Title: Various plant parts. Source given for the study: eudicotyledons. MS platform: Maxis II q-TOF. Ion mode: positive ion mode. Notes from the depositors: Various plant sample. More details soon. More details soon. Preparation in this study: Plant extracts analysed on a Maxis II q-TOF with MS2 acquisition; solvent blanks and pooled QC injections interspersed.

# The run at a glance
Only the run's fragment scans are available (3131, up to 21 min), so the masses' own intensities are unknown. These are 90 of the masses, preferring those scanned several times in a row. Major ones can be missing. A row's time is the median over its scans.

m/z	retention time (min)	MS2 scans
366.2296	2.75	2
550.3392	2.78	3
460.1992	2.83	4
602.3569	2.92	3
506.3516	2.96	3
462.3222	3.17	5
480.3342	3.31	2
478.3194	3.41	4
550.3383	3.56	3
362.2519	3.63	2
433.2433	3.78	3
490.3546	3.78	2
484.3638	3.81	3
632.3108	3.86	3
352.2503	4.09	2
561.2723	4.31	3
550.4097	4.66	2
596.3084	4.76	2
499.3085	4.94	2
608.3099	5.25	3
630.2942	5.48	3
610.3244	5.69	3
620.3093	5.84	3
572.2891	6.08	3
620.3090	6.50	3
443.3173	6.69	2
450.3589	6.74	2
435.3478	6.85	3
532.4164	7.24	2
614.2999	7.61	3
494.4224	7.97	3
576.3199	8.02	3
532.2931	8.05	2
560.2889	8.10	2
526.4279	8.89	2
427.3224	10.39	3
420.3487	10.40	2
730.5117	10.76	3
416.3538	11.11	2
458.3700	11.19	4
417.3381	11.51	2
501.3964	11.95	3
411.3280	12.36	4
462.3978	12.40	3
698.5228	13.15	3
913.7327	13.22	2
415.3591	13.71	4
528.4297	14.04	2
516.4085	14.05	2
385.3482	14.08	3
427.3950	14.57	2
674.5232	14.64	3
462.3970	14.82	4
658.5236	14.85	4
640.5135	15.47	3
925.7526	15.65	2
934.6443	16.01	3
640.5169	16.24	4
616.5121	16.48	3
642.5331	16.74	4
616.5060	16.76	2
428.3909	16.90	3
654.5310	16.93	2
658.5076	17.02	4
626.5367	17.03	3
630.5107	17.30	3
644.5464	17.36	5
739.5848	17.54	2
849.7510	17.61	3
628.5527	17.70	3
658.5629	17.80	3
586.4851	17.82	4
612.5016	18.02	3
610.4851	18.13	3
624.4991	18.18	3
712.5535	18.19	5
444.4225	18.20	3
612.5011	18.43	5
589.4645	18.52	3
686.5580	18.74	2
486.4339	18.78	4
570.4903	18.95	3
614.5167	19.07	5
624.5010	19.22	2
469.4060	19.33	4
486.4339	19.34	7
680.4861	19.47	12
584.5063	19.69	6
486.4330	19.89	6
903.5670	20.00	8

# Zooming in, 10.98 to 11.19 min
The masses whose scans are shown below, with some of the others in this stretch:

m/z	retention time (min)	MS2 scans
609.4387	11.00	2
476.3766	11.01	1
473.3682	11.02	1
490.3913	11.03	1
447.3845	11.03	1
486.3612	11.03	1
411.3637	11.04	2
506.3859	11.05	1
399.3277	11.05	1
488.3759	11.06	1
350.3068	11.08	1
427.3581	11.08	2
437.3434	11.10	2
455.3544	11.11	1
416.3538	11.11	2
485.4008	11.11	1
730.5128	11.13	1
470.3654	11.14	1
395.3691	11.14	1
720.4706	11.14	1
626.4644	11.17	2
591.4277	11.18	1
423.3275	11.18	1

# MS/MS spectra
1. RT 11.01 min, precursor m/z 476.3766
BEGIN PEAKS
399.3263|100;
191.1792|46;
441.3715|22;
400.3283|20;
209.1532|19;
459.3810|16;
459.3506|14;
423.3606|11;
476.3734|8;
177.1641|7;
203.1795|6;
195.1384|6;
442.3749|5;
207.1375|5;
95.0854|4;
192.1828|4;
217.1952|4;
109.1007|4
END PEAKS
C29H50NO4+; most likely C29H46O4 as [M+NH4]+. No structure assigned. (p = 0.93).
Assigned peaks: 95.0854 C7H11+; 109.1007 C8H13+; 177.1641 C13H21+; 195.1384 C12H19O2+; 207.1375 C13H19O2+; 209.1532 C13H21O2+; 217.1952 C16H25+; 399.3263 C27H43O2+ loss of C2H7NO2; 476.3734 C29H50NO4+ (precursor)
Candidates for C29H46O4 [M+NH4]+, with the chance of each: 27% Cabraleahydroxylactone acetate, CC(=O)OC1CCC2(C)C(CCC3(C)C2CCC2C(C4(C)CCC(=O)O4)CCC23C)C1(C)C; 73% something else

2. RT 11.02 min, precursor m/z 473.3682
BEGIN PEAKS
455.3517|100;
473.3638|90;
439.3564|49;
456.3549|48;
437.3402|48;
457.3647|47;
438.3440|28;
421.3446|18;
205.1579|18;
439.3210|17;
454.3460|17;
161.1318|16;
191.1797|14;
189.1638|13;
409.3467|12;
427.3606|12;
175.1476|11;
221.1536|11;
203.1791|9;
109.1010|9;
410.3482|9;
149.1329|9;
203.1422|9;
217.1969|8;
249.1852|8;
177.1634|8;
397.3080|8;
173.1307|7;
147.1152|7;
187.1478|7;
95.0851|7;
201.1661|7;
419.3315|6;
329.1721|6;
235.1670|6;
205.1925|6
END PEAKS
Mass differences fit CH2O2 to 427.3606. By mass alone: 109.1010 C8H13+, 95.0851 C7H11+.

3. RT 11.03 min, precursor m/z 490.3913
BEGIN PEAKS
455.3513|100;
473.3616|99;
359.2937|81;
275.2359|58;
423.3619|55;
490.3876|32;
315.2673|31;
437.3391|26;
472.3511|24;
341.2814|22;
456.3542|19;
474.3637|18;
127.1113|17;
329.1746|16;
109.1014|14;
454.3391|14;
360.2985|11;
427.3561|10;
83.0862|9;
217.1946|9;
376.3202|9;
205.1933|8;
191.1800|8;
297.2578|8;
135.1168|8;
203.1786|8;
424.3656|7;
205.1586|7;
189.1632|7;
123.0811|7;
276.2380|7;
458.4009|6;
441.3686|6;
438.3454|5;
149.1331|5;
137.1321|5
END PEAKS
Composition C30H52NO4+; not identified further. (p = 0.99).
Assigned peaks: 83.0862 C6H11+; 109.1014 C8H13+; 123.0811 C8H11O+; 127.1113 C8H15O+; 137.1321 C10H17+; 205.1586 C14H21O+; 217.1946 C16H25+; 275.2359 C19H31O+; 297.2578 C22H33+; 315.2673 C22H35O+; 359.2937 C24H39O2+; 376.3202 C24H42NO2+; 427.3561 C29H47O2+ loss of CH5NO2; 437.3391 C30H45O2+ loss of 2 H2O + NH3; 455.3513 C30H47O3+ loss of H2O + NH3; 473.3616 C30H49O4+ loss of NH3; 490.3876 C30H52NO4+ (precursor)

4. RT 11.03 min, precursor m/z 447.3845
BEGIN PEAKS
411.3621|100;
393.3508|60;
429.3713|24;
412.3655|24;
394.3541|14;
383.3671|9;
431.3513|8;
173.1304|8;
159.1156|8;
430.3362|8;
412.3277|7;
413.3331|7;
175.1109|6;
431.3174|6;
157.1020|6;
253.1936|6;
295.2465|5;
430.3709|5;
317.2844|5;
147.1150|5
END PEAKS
C29H51O3+; most likely C29H50O3 as [M+H]+. No structure assigned. (p = 0.95). Class: Steroids and steroid derivatives.
Assigned peaks: 157.1020 C12H13+; 175.1109 C12H15O+; 317.2844 C22H37O+; 383.3671 C28H47+ loss of CH2O2 + H2O; 393.3508 C29H45+ loss of 3 H2O; 411.3621 C29H47O+ loss of 2 H2O; 429.3713 C29H49O2+ loss of H2O; 431.3513 C28H47O3+ loss of CH4

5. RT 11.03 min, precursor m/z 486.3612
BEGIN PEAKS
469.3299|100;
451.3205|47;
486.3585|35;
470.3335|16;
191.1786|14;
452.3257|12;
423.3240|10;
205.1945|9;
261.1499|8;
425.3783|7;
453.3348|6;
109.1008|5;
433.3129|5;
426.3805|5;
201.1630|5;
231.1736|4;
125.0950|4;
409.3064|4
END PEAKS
C30H48NO4+; most likely C30H44O4 as [M+NH4]+. No structure assigned. (p = 0.93).
Assigned peaks: 109.1008 C8H13+; 201.1630 C15H21+; 205.1945 C15H25+; 231.1736 C16H23O+; 261.1499 C16H21O3+; 423.3240 C29H43O2+ loss of CH5NO2; 451.3205 C30H43O3+ loss of H2O + NH3; 469.3299 C30H45O4+ loss of NH3; 486.3585 C30H48NO4+ (precursor)

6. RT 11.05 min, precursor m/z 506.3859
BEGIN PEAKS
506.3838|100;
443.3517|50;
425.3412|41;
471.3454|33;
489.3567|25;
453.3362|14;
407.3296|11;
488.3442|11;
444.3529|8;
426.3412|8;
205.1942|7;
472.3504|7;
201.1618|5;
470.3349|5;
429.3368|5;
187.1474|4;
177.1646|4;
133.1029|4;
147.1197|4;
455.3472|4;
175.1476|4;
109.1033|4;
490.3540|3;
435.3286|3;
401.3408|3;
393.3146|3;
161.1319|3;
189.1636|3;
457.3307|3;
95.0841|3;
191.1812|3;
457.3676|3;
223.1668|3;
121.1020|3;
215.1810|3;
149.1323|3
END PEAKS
C30H52NO5+; most likely C30H48O5 as [M+NH4]+. No structure assigned. (p = 0.97).
Assigned peaks: 177.1646 C13H21+; 187.1474 C14H19+; 205.1942 C15H25+; 393.3146 C28H41O+; 401.3408 C27H45O2+; 407.3296 C29H43O+; 425.3412 C29H45O2+; 429.3368 C28H45O3+ loss of C2H7NO2; 443.3517 C29H47O3+ loss of CH5NO2; 453.3362 C30H45O3+ loss of 2 H2O + NH3; 457.3307 C29H45O4+; 471.3454 C30H47O4+ loss of H2O + NH3; 489.3567 C30H49O5+ loss of NH3; 490.3540 C29H48NO5+ loss of CH4; 506.3838 C30H52NO5+ (precursor)

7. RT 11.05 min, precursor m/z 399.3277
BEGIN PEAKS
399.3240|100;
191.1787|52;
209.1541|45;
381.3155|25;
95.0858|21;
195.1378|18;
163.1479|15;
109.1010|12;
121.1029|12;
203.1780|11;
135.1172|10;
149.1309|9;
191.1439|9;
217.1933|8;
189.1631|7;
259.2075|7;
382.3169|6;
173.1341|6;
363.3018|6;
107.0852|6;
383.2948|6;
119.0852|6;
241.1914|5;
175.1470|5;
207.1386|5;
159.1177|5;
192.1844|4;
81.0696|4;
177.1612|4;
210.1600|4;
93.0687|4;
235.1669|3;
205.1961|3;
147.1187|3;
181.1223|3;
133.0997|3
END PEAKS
Best ion formula, uncertain: C27H43O2+. (p = 0.78).
Assigned peaks: 81.0696 C6H9+; 95.0858 C7H11+; 107.0852 C8H11+; 109.1010 C8H13+; 119.0852 C9H11+; 159.1177 C12H15+; 181.1223 C11H17O2+; 191.1439 C13H19O+; 195.1378 C12H19O2+; 205.1961 C15H25+; 207.1386 C13H19O2+; 209.1541 C13H21O2+; 381.3155 C27H41O+ loss of H2O; 383.2948 C26H39O2+ loss of CH4; 399.3240 C27H43O2+ (precursor)

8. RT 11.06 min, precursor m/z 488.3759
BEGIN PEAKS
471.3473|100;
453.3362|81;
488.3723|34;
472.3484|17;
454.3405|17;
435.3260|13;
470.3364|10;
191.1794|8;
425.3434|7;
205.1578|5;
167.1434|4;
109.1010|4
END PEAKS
Composition C30H50NO4+; not identified further. (p = 1.00).
Assigned peaks: 109.1010 C8H13+; 167.1434 C11H19O+; 205.1578 C14H21O+; 425.3434 C29H45O2+ loss of CH5NO2; 435.3260 C30H43O2+ loss of 2 H2O + NH3; 453.3362 C30H45O3+ loss of H2O + NH3; 471.3473 C30H47O4+ loss of NH3; 488.3723 C30H50NO4+ (precursor)

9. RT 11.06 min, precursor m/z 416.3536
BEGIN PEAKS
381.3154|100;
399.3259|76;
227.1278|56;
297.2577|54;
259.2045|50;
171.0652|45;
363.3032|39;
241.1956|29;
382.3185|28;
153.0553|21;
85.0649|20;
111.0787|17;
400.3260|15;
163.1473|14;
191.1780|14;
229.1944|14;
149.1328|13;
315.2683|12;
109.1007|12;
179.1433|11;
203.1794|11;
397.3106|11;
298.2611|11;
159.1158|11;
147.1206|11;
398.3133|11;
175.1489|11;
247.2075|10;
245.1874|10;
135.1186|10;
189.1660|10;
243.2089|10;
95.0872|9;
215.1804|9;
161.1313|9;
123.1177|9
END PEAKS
C27H46NO2+; most likely C27H42O2 as [M+NH4]+. No structure assigned. (p = 0.96).
Assigned peaks: 85.0649 C5H9O+; 109.1007 C8H13+; 179.1433 C12H19O+; 215.1804 C16H23+; 229.1944 C17H25+; 241.1956 C18H25+; 259.2045 C18H27O+; 297.2577 C22H33+; 315.2683 C22H35O+; 363.3032 C27H39+ loss of 2 H2O + NH3; 381.3154 C27H41O+ loss of H2O + NH3; 399.3259 C27H43O2+ loss of NH3

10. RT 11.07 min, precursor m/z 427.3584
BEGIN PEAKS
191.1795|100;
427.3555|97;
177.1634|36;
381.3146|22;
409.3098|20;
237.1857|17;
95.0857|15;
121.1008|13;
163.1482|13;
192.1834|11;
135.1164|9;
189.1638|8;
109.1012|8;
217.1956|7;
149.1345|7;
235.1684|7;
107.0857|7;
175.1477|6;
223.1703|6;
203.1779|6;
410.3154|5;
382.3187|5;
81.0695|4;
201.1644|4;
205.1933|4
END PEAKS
Composition C29H47O2+; not identified further. (p = 1.00). Class: Prenol lipids.
Assigned peaks: 81.0695 C6H9+; 95.0857 C7H11+; 107.0857 C8H11+; 109.1012 C8H13+; 177.1634 C13H21+; 201.1644 C15H21+; 217.1956 C16H25+; 223.1703 C14H23O2+; 235.1684 C15H23O2+; 237.1857 C15H25O2+; 381.3146 C27H41O+ loss of C2H6O; 427.3555 C29H47O2+ (precursor)

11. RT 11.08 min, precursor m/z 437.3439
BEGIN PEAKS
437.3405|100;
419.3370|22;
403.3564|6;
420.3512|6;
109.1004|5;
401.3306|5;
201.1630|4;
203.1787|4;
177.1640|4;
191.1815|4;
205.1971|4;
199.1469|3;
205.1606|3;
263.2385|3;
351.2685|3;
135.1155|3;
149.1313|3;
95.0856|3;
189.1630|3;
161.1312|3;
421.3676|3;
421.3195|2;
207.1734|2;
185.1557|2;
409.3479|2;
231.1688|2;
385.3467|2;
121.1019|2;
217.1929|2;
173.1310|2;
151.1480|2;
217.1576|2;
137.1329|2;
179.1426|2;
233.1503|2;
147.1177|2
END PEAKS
Best ion formula, uncertain: C30H45O2+.

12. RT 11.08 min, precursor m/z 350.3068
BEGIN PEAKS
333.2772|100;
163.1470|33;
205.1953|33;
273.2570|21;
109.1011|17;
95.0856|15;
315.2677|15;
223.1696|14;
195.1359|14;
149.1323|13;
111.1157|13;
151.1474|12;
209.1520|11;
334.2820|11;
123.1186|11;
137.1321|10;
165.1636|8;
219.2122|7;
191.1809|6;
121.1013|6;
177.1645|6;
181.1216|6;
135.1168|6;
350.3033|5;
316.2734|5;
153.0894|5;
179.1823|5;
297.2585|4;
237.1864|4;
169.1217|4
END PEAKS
Composition C22H40NO2+; not identified further. (p = 1.00).
Assigned peaks: 95.0856 C7H11+; 109.1011 C8H13+; 137.1321 C10H17+; 151.1474 C11H19+; 165.1636 C12H21+; 169.1217 C10H17O2+; 177.1645 C13H21+; 181.1216 C11H17O2+; 205.1953 C15H25+; 223.1696 C14H23O2+; 273.2570 C20H33+ loss of C2H7NO2; 297.2585 C22H33+ loss of 2 H2O + NH3; 315.2677 C22H35O+ loss of H2O + NH3; 333.2772 C22H37O2+ loss of NH3; 350.3033 C22H40NO2+ (precursor)

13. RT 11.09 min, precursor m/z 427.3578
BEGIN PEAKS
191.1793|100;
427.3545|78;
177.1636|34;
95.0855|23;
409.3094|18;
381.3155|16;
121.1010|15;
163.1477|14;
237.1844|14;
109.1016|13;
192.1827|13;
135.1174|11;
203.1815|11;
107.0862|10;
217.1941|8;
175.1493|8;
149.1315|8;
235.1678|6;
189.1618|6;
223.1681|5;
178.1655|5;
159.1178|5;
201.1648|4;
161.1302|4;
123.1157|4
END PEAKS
Composition C29H47O2+; not identified further. (p = 1.00). Class: Prenol lipids.
Assigned peaks: 95.0855 C7H11+; 107.0862 C8H11+; 109.1016 C8H13+; 159.1178 C12H15+; 177.1636 C13H21+; 201.1648 C15H21+; 217.1941 C16H25+; 223.1681 C14H23O2+; 235.1678 C15H23O2+; 237.1844 C15H25O2+; 381.3155 C27H41O+ loss of C2H6O; 427.3545 C29H47O2+ (precursor)

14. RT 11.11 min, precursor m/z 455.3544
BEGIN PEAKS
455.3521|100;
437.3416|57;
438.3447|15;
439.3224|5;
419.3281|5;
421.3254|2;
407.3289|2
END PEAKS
C30H47O3+; most likely C30H46O3 as [M+H]+. No structure assigned. (p = 0.79).
Assigned peaks: 407.3289 C29H43O+ loss of CH4O2; 437.3416 C30H45O2+ loss of H2O; 439.3224 C29H43O3+ loss of CH4; 455.3521 C30H47O3+ (precursor)

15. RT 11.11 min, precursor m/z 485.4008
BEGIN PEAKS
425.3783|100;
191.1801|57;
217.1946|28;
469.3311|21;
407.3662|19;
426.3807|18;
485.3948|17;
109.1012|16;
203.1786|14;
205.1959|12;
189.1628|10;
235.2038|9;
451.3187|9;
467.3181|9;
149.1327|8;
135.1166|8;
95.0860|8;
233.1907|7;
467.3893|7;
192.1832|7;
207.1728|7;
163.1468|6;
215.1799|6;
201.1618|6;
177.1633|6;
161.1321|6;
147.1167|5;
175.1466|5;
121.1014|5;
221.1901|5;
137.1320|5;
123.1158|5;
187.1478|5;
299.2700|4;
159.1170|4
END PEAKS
C32H53O3+; most likely C32H52O3 as [M+H]+. No structure assigned. (p = 0.98). Class: Prenol lipids.
Assigned peaks: 95.0860 C7H11+; 109.1012 C8H13+; 137.1320 C10H17+; 147.1167 C11H15+; 159.1170 C12H15+; 177.1633 C13H21+; 187.1478 C14H19+; 205.1959 C15H25+; 215.1799 C16H23+; 217.1946 C16H25+; 221.1901 C15H25O+; 233.1907 C16H25O+; 407.3662 C30H47+ loss of C2H6O3; 425.3783 C30H49O+ loss of C2H4O2; 467.3893 C32H51O2+ loss of H2O; 485.3948 C32H53O3+ (precursor)

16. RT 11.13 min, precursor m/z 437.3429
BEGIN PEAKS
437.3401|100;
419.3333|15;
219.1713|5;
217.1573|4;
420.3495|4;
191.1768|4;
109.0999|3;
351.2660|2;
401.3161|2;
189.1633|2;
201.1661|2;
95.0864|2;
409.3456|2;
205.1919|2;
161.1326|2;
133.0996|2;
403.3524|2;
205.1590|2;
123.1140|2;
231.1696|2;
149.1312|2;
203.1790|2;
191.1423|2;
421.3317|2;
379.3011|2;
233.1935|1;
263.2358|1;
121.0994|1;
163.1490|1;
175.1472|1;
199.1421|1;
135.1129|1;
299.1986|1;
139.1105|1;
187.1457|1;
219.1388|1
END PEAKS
Best ion formula, uncertain: C30H45O2+.

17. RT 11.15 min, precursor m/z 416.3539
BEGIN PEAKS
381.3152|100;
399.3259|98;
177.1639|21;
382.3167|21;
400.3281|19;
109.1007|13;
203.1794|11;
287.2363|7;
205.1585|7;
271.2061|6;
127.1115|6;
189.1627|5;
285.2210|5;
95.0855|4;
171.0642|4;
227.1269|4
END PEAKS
Composition C27H46NO2+; not identified further. (p = 1.00).
Assigned peaks: 95.0855 C7H11+; 109.1007 C8H13+; 127.1115 C8H15O+; 177.1639 C13H21+; 205.1585 C14H21O+; 271.2061 C19H27O+; 285.2210 C20H29O+; 287.2363 C20H31O+; 381.3152 C27H41O+ loss of H2O + NH3; 399.3259 C27H43O2+ loss of NH3

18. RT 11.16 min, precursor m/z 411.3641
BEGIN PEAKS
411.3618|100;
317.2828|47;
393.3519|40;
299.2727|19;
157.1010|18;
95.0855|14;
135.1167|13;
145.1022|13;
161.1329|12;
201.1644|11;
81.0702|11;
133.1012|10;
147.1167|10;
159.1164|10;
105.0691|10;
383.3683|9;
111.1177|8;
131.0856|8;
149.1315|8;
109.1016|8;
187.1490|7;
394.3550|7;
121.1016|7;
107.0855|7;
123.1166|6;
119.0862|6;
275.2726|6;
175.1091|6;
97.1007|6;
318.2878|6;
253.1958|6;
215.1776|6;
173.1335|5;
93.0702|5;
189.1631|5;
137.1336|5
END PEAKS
Composition C29H47O+; not identified further. (p = 0.99).
Assigned peaks: 81.0702 C6H9+; 93.0702 C7H9+; 95.0855 C7H11+; 97.1007 C7H13+; 105.0691 C8H9+; 107.0855 C8H11+; 109.1016 C8H13+; 111.1177 C8H15+; 119.0862 C9H11+; 131.0856 C10H11+; 147.1167 C11H15+; 157.1010 C12H13+; 159.1164 C12H15+; 173.1335 C13H17+; 187.1490 C14H19+; 201.1644 C15H21+; 253.1958 C19H25+; 275.2726 C20H35+; 299.2727 C22H35+; 317.2828 C22H37O+ loss of C7H10; 383.3683 C28H47+ loss of CO; 393.3519 C29H45+ loss of H2O; 411.3618 C29H47O+ (precursor)

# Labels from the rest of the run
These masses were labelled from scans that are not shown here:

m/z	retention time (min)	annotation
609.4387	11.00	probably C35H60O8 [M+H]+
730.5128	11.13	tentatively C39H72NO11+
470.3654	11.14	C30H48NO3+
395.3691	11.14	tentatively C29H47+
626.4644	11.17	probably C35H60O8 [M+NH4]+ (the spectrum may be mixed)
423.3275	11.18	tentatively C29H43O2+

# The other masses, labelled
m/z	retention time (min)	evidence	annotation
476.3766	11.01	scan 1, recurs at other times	probably C29H46O4 [M+NH4]+ (perhaps background, or a peak's tail)
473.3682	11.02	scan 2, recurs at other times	no label (perhaps background, or a peak's tail)
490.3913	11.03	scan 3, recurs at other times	C30H52NO4+ (perhaps background, or a peak's tail)
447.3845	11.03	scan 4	probably C29H50O3 [M+H]+
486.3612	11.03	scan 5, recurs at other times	probably C30H44O4 [M+NH4]+ (perhaps background, or a peak's tail)
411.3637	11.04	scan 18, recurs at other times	C29H47O+ (perhaps background, or a peak's tail)
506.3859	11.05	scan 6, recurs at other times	probably C30H48O5 [M+NH4]+ (perhaps background, or a peak's tail)
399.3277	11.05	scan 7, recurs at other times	tentatively C27H43O2+ (perhaps background, or a peak's tail)
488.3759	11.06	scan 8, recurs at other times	C30H50NO4+ (perhaps background, or a peak's tail)
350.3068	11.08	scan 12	C22H40NO2+
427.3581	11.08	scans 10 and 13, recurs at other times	C29H47O2+ (perhaps background, or a peak's tail)
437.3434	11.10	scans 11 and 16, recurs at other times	tentatively C30H45O2+ (perhaps background, or a peak's tail)
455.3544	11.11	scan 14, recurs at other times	probably C30H46O3 [M+H]+ (perhaps background, or a peak's tail)
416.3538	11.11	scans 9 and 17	probably C27H42O2 [M+NH4]+
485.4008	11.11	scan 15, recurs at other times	probably C32H52O3 [M+H]+ (perhaps background, or a peak's tail)
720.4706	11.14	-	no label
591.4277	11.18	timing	probably [M+H-H2O]+ of the molecule that gives 626.4644 (C35H60O8)

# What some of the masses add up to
- At 11.17 min, 2 masses probably come from one molecule, C35H60O8: 626.4644 [M+NH4]+ and 591.4277 [M+H-H2O]+.